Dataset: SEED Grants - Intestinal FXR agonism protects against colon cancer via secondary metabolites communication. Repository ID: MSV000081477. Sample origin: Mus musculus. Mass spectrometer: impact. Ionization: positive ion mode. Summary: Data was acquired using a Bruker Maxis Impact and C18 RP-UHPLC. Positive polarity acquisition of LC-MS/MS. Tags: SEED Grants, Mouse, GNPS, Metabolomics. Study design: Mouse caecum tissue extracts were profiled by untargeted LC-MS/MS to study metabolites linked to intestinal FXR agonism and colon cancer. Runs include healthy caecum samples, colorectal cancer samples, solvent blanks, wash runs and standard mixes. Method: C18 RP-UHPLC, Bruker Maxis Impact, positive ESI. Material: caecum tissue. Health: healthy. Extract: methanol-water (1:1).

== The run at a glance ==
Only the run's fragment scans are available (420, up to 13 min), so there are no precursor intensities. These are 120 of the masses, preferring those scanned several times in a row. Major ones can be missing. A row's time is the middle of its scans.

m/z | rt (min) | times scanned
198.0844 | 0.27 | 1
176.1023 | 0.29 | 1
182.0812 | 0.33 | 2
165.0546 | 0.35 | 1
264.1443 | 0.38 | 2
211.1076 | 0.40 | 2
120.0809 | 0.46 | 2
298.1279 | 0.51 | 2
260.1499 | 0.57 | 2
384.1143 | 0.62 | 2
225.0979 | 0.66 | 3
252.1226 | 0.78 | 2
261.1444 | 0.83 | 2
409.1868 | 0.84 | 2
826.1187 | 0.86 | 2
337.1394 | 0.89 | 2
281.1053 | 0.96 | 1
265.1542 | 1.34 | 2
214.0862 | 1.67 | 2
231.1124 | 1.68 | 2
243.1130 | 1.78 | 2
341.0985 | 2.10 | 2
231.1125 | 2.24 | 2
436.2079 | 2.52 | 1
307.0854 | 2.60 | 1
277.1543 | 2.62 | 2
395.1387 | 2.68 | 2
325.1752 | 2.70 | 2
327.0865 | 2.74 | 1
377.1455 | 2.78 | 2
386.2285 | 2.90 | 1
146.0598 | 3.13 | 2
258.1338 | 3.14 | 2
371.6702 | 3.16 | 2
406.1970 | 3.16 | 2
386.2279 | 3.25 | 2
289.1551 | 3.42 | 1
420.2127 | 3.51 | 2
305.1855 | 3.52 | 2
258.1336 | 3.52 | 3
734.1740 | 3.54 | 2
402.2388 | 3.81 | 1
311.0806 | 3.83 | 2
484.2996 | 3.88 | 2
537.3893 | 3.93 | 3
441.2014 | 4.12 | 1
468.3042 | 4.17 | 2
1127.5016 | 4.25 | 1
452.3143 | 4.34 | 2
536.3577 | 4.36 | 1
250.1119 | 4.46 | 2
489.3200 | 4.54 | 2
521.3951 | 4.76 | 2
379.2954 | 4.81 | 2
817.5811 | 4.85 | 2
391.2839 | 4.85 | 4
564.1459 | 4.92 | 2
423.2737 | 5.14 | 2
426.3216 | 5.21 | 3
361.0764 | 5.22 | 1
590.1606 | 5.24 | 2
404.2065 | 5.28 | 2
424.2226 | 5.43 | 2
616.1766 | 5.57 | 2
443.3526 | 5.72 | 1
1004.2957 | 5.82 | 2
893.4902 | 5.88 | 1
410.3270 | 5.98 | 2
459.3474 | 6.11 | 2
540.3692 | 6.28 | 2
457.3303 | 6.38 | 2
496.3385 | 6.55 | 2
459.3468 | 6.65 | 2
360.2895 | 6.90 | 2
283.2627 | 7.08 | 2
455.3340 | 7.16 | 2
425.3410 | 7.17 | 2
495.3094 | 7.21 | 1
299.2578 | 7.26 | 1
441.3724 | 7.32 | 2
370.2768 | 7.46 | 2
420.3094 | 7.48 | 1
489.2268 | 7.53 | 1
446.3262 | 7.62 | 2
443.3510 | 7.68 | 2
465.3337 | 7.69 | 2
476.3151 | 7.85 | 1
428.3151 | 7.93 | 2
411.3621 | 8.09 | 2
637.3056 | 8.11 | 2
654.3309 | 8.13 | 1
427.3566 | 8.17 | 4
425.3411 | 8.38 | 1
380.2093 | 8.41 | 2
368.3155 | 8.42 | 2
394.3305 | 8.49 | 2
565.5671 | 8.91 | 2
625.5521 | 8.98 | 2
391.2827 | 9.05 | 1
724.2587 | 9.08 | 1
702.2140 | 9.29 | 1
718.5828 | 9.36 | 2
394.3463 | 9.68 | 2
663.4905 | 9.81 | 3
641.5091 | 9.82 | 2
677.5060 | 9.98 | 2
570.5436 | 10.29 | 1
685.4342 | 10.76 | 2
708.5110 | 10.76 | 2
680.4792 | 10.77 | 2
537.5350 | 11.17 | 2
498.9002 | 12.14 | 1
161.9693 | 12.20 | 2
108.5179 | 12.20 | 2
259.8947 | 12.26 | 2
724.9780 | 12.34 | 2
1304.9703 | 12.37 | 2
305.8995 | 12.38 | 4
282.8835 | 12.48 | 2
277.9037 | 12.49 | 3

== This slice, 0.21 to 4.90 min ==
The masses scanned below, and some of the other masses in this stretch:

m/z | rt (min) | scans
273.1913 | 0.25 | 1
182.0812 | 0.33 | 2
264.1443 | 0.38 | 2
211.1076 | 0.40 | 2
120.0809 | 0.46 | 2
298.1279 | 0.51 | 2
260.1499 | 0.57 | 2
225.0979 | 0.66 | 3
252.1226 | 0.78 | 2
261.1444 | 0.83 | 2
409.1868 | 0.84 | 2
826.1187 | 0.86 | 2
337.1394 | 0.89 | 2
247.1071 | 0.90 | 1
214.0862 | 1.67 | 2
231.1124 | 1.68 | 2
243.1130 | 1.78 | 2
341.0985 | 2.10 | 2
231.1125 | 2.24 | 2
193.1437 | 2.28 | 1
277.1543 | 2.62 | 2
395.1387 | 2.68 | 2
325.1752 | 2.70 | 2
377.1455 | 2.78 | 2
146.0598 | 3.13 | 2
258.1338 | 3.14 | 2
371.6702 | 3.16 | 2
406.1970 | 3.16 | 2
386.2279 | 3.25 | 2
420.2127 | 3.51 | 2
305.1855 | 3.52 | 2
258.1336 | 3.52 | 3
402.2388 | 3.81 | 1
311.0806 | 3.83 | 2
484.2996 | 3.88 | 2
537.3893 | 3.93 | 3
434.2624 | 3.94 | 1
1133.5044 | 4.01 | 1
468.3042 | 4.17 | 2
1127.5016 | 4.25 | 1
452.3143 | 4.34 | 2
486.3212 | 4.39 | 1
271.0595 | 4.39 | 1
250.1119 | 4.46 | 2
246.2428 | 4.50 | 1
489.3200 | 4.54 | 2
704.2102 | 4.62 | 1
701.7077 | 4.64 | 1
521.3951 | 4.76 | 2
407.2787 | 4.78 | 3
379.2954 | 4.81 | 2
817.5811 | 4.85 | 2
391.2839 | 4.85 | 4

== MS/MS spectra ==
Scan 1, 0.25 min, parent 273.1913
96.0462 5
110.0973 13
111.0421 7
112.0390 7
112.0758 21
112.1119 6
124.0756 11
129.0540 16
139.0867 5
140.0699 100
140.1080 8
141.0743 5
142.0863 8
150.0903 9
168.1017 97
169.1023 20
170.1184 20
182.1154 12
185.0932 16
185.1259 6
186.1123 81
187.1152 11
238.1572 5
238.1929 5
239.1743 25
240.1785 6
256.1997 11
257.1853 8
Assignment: Ranked ion formulas (unconfirmed): C12H25N4O3+, score 0.77. If right, neutral C12H24N4O3, [M+H]+. Assuming C12H25N4O3+: peaks explained: 186.1123 C9H16NO3+, 170.1184 C9H16NO2+, 168.1017 C9H14NO2+, 142.0863 C7H12NO2+, 140.0699 C7H10NO2+, 139.0867 C7H11N2O+, 129.0540 C6H9O3+, 124.0756 C7H10NO+, 112.1119 C7H14N+, 112.0758 C6H10NO+, 112.0390 C5H6NO2+, 110.0973 C7H12N+. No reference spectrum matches.

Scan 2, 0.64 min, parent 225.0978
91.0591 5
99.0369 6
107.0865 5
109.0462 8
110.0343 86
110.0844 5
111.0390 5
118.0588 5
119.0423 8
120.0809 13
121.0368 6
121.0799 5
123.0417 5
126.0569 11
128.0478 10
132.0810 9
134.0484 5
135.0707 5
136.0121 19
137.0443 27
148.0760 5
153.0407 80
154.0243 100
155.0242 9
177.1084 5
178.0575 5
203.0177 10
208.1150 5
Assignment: Ion C9H13N4O3+, likely [M+H]+ of C9H12N4O3; structure open.
Peak assignments:
- 110.0343: C4H4N3O+
- 120.0809: C8H10N+
- 153.0407: C5H5N4O2+ (loss of C4H8O)
- 154.0243: C5H4N3O3+ (loss of C4H9N)

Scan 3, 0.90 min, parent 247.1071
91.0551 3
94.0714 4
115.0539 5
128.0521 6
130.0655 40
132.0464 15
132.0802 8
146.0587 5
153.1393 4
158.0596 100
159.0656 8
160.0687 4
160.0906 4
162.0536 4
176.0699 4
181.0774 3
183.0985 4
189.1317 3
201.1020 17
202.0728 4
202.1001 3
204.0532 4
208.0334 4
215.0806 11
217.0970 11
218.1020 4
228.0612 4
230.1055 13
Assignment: Ion C13H15N2O3+, likely [M+H]+ of C13H14N2O3; structure open.
Peak assignments:
- 115.0539: C9H7+
- 130.0655: C9H8N+
- 132.0802: C9H10N+
- 158.0596: C10H8NO+ (loss of C3H7NO2)
- 176.0699: C10H10NO2+ (loss of C3H5NO)
- 201.1020: C12H13N2O+ (loss of CH2O2)
- 215.0806: C12H11N2O2+ (loss of CH4O)
- 217.0970: C12H13N2O2+ (loss of CH2O)
- 230.1055: C13H14N2O2+•

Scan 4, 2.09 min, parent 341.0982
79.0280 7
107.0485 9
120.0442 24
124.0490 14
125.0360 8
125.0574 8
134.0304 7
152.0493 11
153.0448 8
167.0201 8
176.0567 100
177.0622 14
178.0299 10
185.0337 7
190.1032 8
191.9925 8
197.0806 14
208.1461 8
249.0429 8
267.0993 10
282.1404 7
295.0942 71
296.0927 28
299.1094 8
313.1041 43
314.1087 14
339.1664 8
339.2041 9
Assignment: Ion C15H13N6O4+, likely [M+H]+ of C15H12N6O4; structure open.
Chance of each structure for C15H12N6O4 [M+H]+:
- Nc1nc2ncc(CN(C=O)c3ccc(C(=O)O)cc3)nc2c(=O)[nH]1: 0.40
- Nc1nc2ncc(CNc3ccc(C(=O)C(=O)O)cc3)nc2c(=O)[nH]1: 0.17
- none of these: 0.43
Peak assignments:
- 107.0485: C7H7O+
- 120.0442: C7H6NO+
- 152.0493: C11H6N+
- 167.0201: C5H3N4O3+
- 176.0567: C7H6N5O+
- 267.0993: C13H11N6O+ (loss of C2H2O3)
- 295.0942: C14H11N6O2+ (loss of CH2O2)
- 313.1041: C14H13N6O3+ (loss of CO)

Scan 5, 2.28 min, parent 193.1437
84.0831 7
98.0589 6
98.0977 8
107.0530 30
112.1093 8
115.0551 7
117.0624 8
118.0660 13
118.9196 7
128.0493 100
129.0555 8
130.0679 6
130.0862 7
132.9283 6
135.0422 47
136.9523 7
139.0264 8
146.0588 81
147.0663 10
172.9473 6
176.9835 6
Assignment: Formula: undetermined. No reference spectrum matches.

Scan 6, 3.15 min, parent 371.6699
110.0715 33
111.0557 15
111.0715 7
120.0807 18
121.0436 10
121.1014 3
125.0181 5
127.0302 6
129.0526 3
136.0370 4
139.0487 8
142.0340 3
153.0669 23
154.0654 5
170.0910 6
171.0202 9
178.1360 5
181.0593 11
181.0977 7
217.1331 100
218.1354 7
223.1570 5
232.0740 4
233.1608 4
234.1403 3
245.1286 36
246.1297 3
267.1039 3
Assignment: By mass alone: 120.0807 C8H10N+, 111.0557 C5H7N2O+, 110.0715 C5H8N3+. Often a marker: 120.0807 (phenylalanine immonium), 110.0715 (histidine immonium); isomers are possible. Formula: undetermined. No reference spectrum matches.

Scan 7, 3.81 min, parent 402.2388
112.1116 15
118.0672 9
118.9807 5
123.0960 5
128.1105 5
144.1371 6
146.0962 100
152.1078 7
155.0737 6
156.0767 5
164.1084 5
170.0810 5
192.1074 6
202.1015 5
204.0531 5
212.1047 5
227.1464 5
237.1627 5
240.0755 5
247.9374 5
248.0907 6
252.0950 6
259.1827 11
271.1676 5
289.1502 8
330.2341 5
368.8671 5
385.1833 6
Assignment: Best ion formula, uncertain: C22H32N3O4+.
Peak assignments:
- 112.1116: C7H14N+
- 146.0962: C10H12N+
- 152.1078: C9H14NO+
- 156.0767: C6H10N3O2+
- 170.0810: C8H12NO3+
- 237.1627: C18H21+
- 248.0907: C13H14NO4+

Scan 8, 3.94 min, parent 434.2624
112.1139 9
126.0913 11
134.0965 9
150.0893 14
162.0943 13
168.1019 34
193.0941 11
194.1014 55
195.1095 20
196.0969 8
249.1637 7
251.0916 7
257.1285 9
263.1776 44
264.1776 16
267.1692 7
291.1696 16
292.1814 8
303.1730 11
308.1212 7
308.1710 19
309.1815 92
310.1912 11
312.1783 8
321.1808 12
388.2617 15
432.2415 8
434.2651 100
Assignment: Composition C23H36N3O5+; not identified further.
Peak assignments:
- 126.0913: C7H12NO+
- 134.0965: C9H12N+
- 168.1019: C9H14NO2+
- 194.1014: C7H16NO5+
- 196.0969: C10H14NO3+
- 251.0916: C13H15O5+
- 257.1285: C15H17N2O2+
- 267.1692: C14H23N2O3+
- 291.1696: C16H23N2O3+
- 309.1815: C16H25N2O4+
- 310.1912: C21H26O2+•
- 321.1808: C17H25N2O4+
- 434.2651: precursor

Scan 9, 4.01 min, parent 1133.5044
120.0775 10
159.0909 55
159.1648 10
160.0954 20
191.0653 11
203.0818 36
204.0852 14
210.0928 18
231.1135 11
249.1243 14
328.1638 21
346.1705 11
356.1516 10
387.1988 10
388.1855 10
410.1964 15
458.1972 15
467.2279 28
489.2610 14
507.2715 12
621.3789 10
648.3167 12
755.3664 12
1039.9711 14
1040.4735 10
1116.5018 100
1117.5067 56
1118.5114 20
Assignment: By mass alone: 159.0909 C10H11N2+. Often a marker: 159.0909 (tryptophan immonium); isomers are possible. Formula: undetermined. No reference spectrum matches.

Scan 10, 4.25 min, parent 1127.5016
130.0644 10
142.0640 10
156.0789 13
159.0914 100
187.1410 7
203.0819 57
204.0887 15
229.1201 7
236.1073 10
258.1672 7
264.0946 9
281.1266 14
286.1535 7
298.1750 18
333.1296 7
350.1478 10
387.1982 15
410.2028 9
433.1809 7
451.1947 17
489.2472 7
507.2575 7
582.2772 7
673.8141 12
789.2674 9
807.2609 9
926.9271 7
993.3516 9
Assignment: By mass alone: 159.0914 C10H11N2+, 130.0644 C9H8N+. Often a marker: 159.0914 (tryptophan immonium); isomers are possible. Formula: undetermined. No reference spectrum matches.

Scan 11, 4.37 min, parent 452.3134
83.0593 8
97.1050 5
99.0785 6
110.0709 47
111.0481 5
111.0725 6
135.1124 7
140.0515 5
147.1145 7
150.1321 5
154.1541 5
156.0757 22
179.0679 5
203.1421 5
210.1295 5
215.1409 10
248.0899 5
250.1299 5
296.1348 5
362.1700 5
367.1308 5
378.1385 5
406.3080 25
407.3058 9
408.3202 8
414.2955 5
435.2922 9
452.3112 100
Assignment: Ion C24H42N3O5+, likely [M+H]+ of C24H41N3O5; structure open. This scan alone may not settle the call.
Peak assignments:
- 83.0593: C4H7N2+
- 110.0709: C5H8N3+
- 135.1124: C5H15N2O2+
- 156.0757: C6H10N3O2+
- 179.0679: C8H9N3O2+•
- 203.1421: C14H19O+
- 215.1409: C13H17N3+•
- 408.3202: C23H42N3O3+ (loss of CO2)
- 414.2955: C21H40N3O5+ (loss of C3H2)
- 452.3112: precursor

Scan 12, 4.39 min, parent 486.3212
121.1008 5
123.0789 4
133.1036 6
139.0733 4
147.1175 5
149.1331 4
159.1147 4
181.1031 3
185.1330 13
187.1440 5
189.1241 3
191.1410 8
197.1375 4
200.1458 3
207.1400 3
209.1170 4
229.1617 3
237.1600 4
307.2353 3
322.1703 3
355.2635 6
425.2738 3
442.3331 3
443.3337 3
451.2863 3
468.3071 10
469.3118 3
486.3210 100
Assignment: Best ion formula, uncertain: C29H44NO5+.

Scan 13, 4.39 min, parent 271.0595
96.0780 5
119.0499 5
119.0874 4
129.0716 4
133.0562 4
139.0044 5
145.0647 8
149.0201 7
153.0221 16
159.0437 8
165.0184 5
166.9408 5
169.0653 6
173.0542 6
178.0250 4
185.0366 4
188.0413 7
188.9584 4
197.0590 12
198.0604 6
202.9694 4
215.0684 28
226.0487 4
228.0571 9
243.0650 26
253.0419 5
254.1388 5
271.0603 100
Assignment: Composition C15H11O5+; not identified further.

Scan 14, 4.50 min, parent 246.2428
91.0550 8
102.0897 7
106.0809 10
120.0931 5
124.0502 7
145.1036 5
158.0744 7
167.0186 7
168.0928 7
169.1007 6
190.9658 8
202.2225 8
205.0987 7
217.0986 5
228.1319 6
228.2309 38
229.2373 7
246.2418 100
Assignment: Best ion formula, uncertain: C14H32NO2+.

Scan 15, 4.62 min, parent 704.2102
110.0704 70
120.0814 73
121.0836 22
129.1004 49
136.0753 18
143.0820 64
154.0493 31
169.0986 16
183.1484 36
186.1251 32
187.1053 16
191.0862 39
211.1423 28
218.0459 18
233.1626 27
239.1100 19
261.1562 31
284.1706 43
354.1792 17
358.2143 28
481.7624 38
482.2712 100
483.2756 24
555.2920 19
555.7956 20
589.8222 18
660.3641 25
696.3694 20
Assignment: By mass alone: 143.0820 C6H11N2O2+, 136.0753 C8H10NO+. Often a marker: 136.0753 (tyrosine immonium); isomers are possible. Formula: undetermined. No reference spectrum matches.

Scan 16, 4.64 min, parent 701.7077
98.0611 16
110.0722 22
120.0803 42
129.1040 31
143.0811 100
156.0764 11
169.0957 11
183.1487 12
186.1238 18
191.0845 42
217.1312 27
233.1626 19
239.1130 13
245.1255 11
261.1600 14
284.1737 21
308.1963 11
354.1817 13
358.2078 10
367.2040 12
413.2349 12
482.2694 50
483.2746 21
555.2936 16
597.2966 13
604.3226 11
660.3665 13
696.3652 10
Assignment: By mass alone: 156.0764 C6H10N3O2+, 143.0811 C6H11N2O2+, 120.0803 C8H10N+. Often a marker: 120.0803 (phenylalanine immonium); isomers are possible. Formula: undetermined. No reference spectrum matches.

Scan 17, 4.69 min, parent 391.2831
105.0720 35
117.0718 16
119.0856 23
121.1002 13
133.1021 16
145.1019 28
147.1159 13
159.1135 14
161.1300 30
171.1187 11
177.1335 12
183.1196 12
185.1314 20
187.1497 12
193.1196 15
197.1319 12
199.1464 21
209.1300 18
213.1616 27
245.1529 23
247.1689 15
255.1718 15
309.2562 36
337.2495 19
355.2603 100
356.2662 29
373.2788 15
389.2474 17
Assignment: Composition C24H39O4+; not identified further.

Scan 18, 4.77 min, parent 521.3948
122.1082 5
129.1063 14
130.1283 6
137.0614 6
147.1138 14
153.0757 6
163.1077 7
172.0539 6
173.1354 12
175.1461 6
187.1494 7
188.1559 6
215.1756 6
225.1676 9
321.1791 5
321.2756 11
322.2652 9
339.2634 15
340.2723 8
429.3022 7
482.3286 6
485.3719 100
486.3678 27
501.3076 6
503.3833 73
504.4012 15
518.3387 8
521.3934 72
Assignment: Ion C30H53N2O5+, likely [M+H]+ of C30H52N2O5; structure open. Likely class: Steroids and steroid derivatives.
Chance of each structure for C30H52N2O5 [M+H]+:
- CC(CCC(=O)NCCCCC(N)C(=O)O)C1CCC2C3C(O)CC4CC(O)CCC4(C)C3CCC12C (in silico): 0.07
- CC(CCC(=O)NCCCCC(N)C(=O)O)C1CCC2C3CCC4CC(O)CCC4(C)C3CC(O)C12C: 0.06
- CC(CCC(=O)NCCCCCC(=O)NO)C1CCC2C3C(O)CC4CC(O)CCC4(C)C3CCC12C: 0.04
- none of these: 0.83
Peak assignments:
- 153.0757: C5H13O5+
- 163.1077: C6H15N2O3+
- 215.1756: C11H23N2O2+
- 321.2756: C16H37N2O4+
- 339.2634: C19H35N2O3+
- 485.3719: C30H49N2O3+ (loss of 2 H2O)
- 503.3833: C30H51N2O4+ (loss of H2O)
- 521.3934: precursor

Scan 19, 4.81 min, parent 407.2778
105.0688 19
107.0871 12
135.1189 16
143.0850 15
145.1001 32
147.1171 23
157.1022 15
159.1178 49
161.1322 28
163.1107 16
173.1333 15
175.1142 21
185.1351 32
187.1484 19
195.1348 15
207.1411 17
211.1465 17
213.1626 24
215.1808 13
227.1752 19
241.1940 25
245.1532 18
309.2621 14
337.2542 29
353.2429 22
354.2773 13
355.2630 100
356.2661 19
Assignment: Composition C24H39O5+; not identified further. This scan alone may not settle the call.

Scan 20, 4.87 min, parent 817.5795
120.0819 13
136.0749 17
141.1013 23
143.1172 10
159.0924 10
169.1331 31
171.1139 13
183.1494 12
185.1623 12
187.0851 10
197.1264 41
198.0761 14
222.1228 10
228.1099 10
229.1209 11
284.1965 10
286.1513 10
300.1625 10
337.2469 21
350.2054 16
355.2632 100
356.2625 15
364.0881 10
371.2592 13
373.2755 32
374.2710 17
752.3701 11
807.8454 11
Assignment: By mass alone: 169.1331 C9H17N2O+. Formula: undetermined. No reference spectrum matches.

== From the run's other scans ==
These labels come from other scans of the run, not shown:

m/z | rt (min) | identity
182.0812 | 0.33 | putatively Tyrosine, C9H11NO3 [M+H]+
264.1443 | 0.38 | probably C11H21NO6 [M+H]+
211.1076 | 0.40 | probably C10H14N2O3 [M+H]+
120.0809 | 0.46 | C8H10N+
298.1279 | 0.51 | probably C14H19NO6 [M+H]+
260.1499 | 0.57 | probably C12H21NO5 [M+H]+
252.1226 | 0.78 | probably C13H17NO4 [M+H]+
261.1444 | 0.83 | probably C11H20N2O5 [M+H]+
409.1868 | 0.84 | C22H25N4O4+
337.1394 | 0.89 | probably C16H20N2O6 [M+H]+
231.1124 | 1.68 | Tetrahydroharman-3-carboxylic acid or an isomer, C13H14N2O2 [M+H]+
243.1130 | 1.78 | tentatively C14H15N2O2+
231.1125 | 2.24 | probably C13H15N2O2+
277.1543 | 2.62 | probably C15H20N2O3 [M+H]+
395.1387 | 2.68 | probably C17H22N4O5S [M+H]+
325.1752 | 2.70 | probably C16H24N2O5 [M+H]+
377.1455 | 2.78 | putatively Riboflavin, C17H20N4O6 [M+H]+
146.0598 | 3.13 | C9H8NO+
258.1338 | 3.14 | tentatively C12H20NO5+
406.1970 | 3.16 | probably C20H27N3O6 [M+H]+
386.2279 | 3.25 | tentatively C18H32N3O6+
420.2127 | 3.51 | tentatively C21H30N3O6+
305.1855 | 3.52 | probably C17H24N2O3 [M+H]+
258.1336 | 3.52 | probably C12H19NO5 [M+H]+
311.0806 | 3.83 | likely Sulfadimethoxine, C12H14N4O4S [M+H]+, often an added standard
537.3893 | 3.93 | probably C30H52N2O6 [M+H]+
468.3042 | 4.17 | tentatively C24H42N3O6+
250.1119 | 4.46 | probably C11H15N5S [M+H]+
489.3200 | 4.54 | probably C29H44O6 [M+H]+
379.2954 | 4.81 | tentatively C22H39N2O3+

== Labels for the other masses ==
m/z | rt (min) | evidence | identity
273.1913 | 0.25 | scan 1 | not assigned
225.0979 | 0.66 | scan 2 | probably C9H12N4O3 [M+H]+
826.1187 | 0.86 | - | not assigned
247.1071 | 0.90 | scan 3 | probably C13H14N2O3 [M+H]+
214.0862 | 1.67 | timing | probably [M+H-NH3]+ of the molecule that gives 231.1124 (Tetrahydroharman-3-carboxylic acid or an isomer)
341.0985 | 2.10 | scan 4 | probably C15H12N6O4 [M+H]+
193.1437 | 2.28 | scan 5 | not assigned
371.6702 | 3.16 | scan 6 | not assigned
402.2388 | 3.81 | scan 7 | tentatively C22H32N3O4+
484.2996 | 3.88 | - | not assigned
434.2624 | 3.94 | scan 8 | C23H36N3O5+
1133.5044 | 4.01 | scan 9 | not assigned
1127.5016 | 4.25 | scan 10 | not assigned
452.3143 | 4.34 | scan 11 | probably C24H41N3O5 [M+H]+
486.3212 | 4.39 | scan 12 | tentatively C29H44NO5+
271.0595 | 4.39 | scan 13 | probably C15H11O5+
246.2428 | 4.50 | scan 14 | tentatively C14H32NO2+
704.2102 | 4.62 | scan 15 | not assigned
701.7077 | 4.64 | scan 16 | not assigned
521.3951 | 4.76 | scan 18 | probably C30H52N2O5 [M+H]+
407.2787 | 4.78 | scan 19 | probably C24H39O5+
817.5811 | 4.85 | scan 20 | not assigned
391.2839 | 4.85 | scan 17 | probably C24H39O4+

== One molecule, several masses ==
- At 1.68 min, 2 masses probably come from one molecule, Tetrahydroharman-3-carboxylic acid or an isomer (C13H14N2O2): 231.1124 [M+H]+ and 214.0862 [M+H-NH3]+.